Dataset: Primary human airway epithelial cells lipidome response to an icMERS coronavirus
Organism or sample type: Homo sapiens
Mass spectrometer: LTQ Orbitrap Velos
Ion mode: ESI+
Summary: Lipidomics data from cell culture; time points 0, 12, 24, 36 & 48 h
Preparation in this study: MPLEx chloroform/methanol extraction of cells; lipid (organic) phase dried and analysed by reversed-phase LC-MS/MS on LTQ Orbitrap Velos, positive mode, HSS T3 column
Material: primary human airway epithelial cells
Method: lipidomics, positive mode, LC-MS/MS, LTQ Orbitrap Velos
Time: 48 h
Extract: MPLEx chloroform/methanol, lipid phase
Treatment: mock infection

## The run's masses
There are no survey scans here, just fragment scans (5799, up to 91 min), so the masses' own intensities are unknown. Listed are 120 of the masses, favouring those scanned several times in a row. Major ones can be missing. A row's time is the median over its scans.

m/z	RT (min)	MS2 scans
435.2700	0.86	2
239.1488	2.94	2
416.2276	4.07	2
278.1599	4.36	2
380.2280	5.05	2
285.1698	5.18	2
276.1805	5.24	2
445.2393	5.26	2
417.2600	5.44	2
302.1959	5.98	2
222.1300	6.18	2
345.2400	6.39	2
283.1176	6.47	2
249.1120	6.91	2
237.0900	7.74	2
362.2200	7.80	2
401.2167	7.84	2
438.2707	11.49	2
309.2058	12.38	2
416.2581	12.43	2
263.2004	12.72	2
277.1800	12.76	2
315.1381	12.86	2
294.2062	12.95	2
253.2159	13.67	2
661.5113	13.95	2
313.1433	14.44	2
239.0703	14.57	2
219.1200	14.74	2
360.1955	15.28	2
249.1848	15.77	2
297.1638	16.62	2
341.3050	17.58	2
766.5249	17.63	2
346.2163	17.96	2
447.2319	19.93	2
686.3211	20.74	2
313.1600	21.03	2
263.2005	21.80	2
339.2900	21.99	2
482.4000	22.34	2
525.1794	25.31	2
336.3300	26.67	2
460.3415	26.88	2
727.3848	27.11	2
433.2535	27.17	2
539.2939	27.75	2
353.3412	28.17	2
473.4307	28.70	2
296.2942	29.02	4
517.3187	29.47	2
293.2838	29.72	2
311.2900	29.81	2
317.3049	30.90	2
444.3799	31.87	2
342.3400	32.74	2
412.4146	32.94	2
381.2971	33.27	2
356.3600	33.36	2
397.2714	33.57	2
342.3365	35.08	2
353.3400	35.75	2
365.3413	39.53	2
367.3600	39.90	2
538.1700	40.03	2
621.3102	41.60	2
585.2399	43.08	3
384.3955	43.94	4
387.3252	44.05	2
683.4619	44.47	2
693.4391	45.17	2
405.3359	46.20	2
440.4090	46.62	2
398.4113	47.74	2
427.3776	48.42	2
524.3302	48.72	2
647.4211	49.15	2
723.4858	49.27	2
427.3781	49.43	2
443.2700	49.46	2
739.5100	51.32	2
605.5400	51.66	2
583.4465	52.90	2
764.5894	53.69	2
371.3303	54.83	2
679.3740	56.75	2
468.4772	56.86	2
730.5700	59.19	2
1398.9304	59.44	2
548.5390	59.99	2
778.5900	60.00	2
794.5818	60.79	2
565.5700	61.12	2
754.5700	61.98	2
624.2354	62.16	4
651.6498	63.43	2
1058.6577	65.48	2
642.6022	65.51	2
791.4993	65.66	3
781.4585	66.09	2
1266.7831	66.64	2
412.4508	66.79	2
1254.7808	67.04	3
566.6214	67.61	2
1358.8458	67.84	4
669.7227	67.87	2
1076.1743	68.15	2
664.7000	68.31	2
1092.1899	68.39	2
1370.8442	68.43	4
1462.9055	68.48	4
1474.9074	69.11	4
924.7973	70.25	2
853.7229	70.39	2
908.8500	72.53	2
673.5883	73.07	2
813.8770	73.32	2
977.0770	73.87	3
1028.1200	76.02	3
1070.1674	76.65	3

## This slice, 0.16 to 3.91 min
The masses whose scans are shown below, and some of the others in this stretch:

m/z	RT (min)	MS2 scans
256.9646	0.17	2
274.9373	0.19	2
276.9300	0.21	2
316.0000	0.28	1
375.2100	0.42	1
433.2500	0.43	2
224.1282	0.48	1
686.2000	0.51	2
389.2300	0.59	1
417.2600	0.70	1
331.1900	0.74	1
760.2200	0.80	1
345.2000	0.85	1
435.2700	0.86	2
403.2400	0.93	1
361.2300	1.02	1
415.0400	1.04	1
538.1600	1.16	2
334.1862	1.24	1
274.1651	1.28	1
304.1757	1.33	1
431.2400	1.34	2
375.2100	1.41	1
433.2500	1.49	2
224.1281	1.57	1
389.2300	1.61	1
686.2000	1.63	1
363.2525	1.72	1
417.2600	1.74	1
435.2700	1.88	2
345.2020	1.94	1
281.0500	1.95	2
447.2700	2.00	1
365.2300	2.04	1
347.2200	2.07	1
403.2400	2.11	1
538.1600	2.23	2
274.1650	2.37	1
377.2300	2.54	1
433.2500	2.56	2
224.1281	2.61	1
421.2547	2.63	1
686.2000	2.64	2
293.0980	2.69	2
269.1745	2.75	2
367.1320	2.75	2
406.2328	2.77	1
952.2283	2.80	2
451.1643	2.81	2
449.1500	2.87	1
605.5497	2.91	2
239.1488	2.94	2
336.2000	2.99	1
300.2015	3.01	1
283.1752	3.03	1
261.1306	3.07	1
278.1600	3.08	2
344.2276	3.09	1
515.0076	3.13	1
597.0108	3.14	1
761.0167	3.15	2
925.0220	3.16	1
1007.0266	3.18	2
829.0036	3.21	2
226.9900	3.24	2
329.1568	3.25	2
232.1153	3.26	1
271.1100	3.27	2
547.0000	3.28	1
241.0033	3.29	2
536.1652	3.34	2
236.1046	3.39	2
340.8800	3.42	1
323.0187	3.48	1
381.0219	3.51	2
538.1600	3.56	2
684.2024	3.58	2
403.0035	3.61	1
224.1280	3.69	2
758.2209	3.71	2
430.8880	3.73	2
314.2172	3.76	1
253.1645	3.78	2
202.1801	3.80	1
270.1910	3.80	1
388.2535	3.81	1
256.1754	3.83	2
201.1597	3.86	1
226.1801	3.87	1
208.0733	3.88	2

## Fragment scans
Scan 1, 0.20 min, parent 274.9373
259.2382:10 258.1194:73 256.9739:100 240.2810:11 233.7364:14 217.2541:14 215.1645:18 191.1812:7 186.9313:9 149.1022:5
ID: Likely inorganic or metal-containing ion. A better scan would help confirm this.

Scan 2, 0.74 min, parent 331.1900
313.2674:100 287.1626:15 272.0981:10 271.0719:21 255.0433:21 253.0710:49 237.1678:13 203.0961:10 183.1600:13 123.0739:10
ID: Ion formula probably C20H27O4+. Much of the strong signal is not assigned to this ion.

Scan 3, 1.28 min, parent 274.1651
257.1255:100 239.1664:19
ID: Tentative formulas, best first: C13H24NO5+ 0.15.

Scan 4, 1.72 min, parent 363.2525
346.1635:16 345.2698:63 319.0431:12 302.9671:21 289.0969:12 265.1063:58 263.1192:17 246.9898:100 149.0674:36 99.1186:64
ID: Ion formula probably C22H35O4+. Much of the strong signal is not assigned to this ion.

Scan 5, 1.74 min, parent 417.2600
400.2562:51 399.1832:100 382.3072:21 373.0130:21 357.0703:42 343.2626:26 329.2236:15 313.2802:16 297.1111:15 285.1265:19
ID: Ion formula probably C23H38NaO5+. Much of the strong signal is not assigned to this ion.

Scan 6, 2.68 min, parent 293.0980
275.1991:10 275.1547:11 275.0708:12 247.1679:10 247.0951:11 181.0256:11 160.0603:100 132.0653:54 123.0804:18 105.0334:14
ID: Small ions: 132.0653 C5H10NO3+, 123.0804 C8H11O+.

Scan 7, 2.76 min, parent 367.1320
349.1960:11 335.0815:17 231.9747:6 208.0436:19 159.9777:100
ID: Composition C17H23N2O5S+; not identified further. A better scan would help confirm this. Much of the strong signal is not assigned to this ion.

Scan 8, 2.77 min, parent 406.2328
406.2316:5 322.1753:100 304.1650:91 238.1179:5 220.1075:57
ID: Tentative formulas, best first: C21H32N3O5+ 0.62. If right, neutral C21H31N3O5, [M+H]+. Assuming C21H32N3O5+: fragments: 322.1753 C16H24N3O4+, 304.1650 C16H22N3O3+, 238.1179 C11H16N3O3+, 220.1075 C11H14N3O2+.

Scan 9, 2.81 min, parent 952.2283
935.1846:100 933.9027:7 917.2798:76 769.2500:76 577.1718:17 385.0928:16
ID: Ion formula probably C48H42NO20+. A better scan would help confirm this.

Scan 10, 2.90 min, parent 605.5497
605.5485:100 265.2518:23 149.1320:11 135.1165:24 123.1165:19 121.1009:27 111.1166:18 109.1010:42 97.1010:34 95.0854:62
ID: C39H73O4+; most likely C39H74O5 as [M+H-H2O]+. No structure assigned. Class: Glycerolipids.
Peak formulas, by exact mass: 95.0854 C7H11+ | 97.1010 C7H13+ | 109.1010 C8H13+ | 111.1166 C8H15+ | 121.1009 C9H13+ | 123.1165 C9H15+ | 135.1165 C10H15+ | 149.1320 C11H17+ | 265.2518 C18H33O+ | 605.5485 C39H73O4+ precursor

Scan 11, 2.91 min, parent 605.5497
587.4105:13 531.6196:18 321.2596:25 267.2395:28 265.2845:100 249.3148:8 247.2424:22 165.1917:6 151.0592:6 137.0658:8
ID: Ion formula probably C39H73O4+.

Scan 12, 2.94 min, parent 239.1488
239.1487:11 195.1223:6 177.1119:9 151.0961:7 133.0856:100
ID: [M+H]+ of C10H22O6: pentaethylene glycol, OCCOCCOCCOCCOCCO, or an isomer much like it.
Peak formulas, by exact mass: 133.0856 C6H13O3+ | 151.0961 C6H15O4+ | 177.1119 C8H17O4+ | 195.1223 C8H19O5+ | 239.1487 C10H23O6+ precursor
Possible structures for C10H22O6 [M+H]+ (probability): pentaethylene glycol, OCCOCCOCCOCCOCCO 0.46 | none of these 0.54

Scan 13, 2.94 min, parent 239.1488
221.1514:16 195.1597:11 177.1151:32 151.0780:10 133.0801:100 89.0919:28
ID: Composition C10H23O6+; not identified further. A better scan would help confirm this. Much of the strong signal is not assigned to this ion.

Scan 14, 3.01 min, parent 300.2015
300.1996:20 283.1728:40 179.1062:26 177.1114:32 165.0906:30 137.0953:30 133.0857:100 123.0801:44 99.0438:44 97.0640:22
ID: Unassigned.

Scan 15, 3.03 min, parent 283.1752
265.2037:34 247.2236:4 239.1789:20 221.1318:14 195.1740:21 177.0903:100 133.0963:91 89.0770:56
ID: Composition C12H27O7+; not identified further. A better scan would help confirm this. Much of the strong signal is not assigned to this ion.

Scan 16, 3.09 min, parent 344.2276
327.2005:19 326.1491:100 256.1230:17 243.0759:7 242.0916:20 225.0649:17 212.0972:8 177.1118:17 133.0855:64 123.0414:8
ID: Composition C14H34NO8+; not identified further. Much of the strong signal is not assigned to this ion.

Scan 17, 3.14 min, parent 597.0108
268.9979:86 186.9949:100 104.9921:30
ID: Likely salt cluster ion: C14H21O14Na8+.

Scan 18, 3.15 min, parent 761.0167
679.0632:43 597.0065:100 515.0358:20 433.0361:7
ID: Likely salt cluster ion: C18H27O18Na10+. A better scan would help confirm this.

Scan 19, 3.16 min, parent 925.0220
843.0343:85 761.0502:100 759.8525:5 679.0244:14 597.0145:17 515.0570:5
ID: Likely salt cluster ion: C22H33O22Na12+. A better scan would help confirm this.

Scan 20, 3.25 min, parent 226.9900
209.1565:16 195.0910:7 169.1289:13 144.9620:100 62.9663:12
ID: Likely inorganic or metal-containing ion. A better scan would help confirm this.

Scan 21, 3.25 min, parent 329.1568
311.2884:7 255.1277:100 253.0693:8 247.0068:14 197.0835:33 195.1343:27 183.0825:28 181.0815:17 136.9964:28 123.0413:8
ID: Ion formula probably C14H26NaO7+. A better scan would help confirm this. Much of the strong signal is not assigned to this ion.

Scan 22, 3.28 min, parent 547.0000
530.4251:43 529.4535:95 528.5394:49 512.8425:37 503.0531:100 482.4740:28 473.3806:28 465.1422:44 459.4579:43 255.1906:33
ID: Likely inorganic or metal-containing ion. A better scan would help confirm this.

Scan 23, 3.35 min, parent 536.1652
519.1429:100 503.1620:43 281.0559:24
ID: Likely siloxane background ion. A better scan would help confirm this.

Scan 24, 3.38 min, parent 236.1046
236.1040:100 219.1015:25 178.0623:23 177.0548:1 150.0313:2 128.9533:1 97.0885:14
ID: Tentative formulas, best first: C9H19NO4P+ 0.08.

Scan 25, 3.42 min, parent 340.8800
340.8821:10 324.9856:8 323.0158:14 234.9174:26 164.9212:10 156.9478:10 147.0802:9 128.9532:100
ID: Likely inorganic or metal-containing ion.

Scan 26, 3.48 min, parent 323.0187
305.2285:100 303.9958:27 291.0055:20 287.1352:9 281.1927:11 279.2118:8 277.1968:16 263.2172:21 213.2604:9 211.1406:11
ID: Ion formula probably C9H13N2O7P2+. Much of the strong signal is not assigned to this ion.

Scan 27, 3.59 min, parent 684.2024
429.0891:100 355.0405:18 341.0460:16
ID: Likely siloxane background ion. A better scan would help confirm this.

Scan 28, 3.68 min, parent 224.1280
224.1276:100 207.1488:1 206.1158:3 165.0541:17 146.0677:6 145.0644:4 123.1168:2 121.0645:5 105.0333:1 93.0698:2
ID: Ion formula probably C12H18NO3+.
Peak formulas, by exact mass: 93.0698 C7H9+ | 105.0333 C7H5O+ | 121.0645 C8H9O+ | 123.1168 C9H15+ | 145.0644 C10H9O+ | 165.0541 C9H9O3+ | 224.1276 C12H18NO3+ precursor

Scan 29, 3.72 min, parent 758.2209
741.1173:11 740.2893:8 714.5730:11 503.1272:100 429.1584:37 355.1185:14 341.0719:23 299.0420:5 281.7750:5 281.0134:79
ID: Likely siloxane background ion. A better scan would help confirm this.

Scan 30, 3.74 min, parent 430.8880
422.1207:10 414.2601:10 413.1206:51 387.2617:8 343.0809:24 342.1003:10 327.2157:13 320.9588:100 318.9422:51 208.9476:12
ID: Likely inorganic or metal-containing ion. A better scan would help confirm this.

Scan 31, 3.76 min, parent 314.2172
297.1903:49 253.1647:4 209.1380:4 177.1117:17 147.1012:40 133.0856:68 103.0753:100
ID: [M+NH4]+ of C13H28O7; best candidate, uncertain: hexaethylene glycol monomethyl ether, COCCOCCOCCOCCOCCOCCO.
Peak formulas, by exact mass: 103.0753 C5H11O2+ | 133.0856 C6H13O3+ | 147.1012 C7H15O3+ | 209.1380 C9H21O5+ | 253.1647 C11H25O6+ | 297.1903 C13H29O7+
Possible structures for C13H28O7 [M+NH4]+ (probability): hexaethylene glycol monomethyl ether, COCCOCCOCCOCCOCCOCCO 0.67 | none of these 0.33

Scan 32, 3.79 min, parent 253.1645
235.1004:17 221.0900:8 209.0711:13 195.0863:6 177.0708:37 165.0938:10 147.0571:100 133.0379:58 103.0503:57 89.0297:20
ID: Composition C11H25O6+; not identified further. A better scan would help confirm this. Much of the strong signal is not assigned to this ion.

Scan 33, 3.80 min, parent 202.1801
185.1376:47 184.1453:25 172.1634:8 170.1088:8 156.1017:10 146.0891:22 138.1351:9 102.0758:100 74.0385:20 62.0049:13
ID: Composition C11H24NO2+; not identified further. Much of the strong signal is not assigned to this ion.

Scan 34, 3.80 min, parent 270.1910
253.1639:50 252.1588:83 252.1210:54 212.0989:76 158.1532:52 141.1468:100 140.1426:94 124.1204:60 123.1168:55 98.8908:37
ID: Composition C11H28NO6+; not identified further. This ion alone may not settle the call.

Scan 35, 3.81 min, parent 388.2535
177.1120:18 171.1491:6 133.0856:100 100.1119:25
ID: Ion formula probably C16H38NO9+. A better scan would help confirm this.
Peak formulas, by exact mass: 133.0856 C6H13O3+ | 177.1120 C8H17O4+

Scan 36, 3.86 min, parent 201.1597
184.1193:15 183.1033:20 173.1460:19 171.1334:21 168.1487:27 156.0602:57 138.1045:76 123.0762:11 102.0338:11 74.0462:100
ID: Unknown.

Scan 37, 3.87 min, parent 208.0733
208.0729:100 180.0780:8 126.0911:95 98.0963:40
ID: Tentative formulas, best first: C7H15NO4P+ 0.53. Assuming C7H15NO4P+: assigned product ions: 180.0780 C6H15NO3P+, 126.0911 C7H12NO+, 98.0963 C6H12N+.

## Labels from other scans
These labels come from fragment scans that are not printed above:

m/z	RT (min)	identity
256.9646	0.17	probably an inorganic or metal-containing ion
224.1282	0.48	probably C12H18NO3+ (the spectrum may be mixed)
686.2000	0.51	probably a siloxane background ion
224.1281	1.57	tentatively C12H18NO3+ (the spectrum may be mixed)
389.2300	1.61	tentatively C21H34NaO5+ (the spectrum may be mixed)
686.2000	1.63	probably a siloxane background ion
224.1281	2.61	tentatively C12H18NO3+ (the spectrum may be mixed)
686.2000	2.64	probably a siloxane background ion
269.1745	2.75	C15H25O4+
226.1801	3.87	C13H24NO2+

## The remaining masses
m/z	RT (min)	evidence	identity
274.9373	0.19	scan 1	probably an inorganic or metal-containing ion
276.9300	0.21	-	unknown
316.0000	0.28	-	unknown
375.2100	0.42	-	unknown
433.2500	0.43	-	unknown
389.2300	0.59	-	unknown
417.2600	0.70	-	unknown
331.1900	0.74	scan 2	tentatively C20H27O4+ (the spectrum may be mixed)
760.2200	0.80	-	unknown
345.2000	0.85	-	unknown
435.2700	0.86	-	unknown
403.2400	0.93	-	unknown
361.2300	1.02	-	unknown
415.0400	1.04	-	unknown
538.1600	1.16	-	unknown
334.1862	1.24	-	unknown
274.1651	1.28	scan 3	unknown
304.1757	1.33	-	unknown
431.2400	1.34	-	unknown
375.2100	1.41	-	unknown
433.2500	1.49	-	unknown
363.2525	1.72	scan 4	tentatively C22H35O4+ (the spectrum may be mixed)
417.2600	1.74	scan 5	tentatively C23H38NaO5+ (the spectrum may be mixed)
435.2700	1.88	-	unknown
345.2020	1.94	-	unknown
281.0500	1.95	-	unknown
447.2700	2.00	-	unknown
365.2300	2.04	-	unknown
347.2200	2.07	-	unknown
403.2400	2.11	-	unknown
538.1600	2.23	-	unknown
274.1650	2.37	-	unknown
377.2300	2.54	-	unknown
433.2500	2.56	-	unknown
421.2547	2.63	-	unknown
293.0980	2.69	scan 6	unknown
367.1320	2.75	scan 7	probably C17H23N2O5S+ (the spectrum may be mixed)
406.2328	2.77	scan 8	unknown
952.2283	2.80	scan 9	tentatively C48H42NO20+
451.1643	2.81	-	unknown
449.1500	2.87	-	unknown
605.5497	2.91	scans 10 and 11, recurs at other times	probably C39H74O5 [M+H-H2O]+ (perhaps background, or a peak's tail)
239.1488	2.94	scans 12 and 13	pentaethylene glycol or an isomer, C10H22O6 [M+H]+, usually a lab contaminant
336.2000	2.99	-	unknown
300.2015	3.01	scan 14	unknown
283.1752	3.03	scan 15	probably C12H27O7+ (the spectrum may be mixed)
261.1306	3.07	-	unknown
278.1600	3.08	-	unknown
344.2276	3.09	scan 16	probably C14H34NO8+ (the spectrum may be mixed)
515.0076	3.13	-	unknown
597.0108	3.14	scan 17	probably a salt cluster ion
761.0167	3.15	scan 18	probably a salt cluster ion
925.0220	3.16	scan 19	probably a salt cluster ion
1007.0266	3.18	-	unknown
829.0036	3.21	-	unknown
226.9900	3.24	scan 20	probably an inorganic or metal-containing ion
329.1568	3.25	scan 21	tentatively C14H26NaO7+ (the spectrum may be mixed)
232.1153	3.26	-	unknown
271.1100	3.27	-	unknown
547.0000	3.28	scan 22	probably an inorganic or metal-containing ion
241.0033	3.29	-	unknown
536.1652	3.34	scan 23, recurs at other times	probably a siloxane background ion (perhaps background, or a peak's tail)
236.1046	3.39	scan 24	unknown
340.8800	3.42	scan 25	probably an inorganic or metal-containing ion
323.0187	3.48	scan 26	tentatively C9H13N2O7P2+ (the spectrum may be mixed)
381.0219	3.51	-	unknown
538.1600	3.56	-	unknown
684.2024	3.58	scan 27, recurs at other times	probably a siloxane background ion (perhaps background, or a peak's tail)
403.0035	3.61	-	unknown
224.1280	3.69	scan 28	tentatively C12H18NO3+
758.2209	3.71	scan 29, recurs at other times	probably a siloxane background ion (perhaps background, or a peak's tail)
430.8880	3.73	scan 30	probably an inorganic or metal-containing ion
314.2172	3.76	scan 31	tentatively hexaethylene glycol monomethyl ether, C13H28O7 [M+NH4]+, usually a lab contaminant
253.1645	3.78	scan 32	probably C11H25O6+ (the spectrum may be mixed)
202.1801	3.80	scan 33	probably C11H24NO2+ (the spectrum may be mixed)
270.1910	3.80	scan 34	probably C11H28NO6+
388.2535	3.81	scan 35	tentatively C16H38NO9+
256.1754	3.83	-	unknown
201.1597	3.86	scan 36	unknown
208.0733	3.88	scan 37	unknown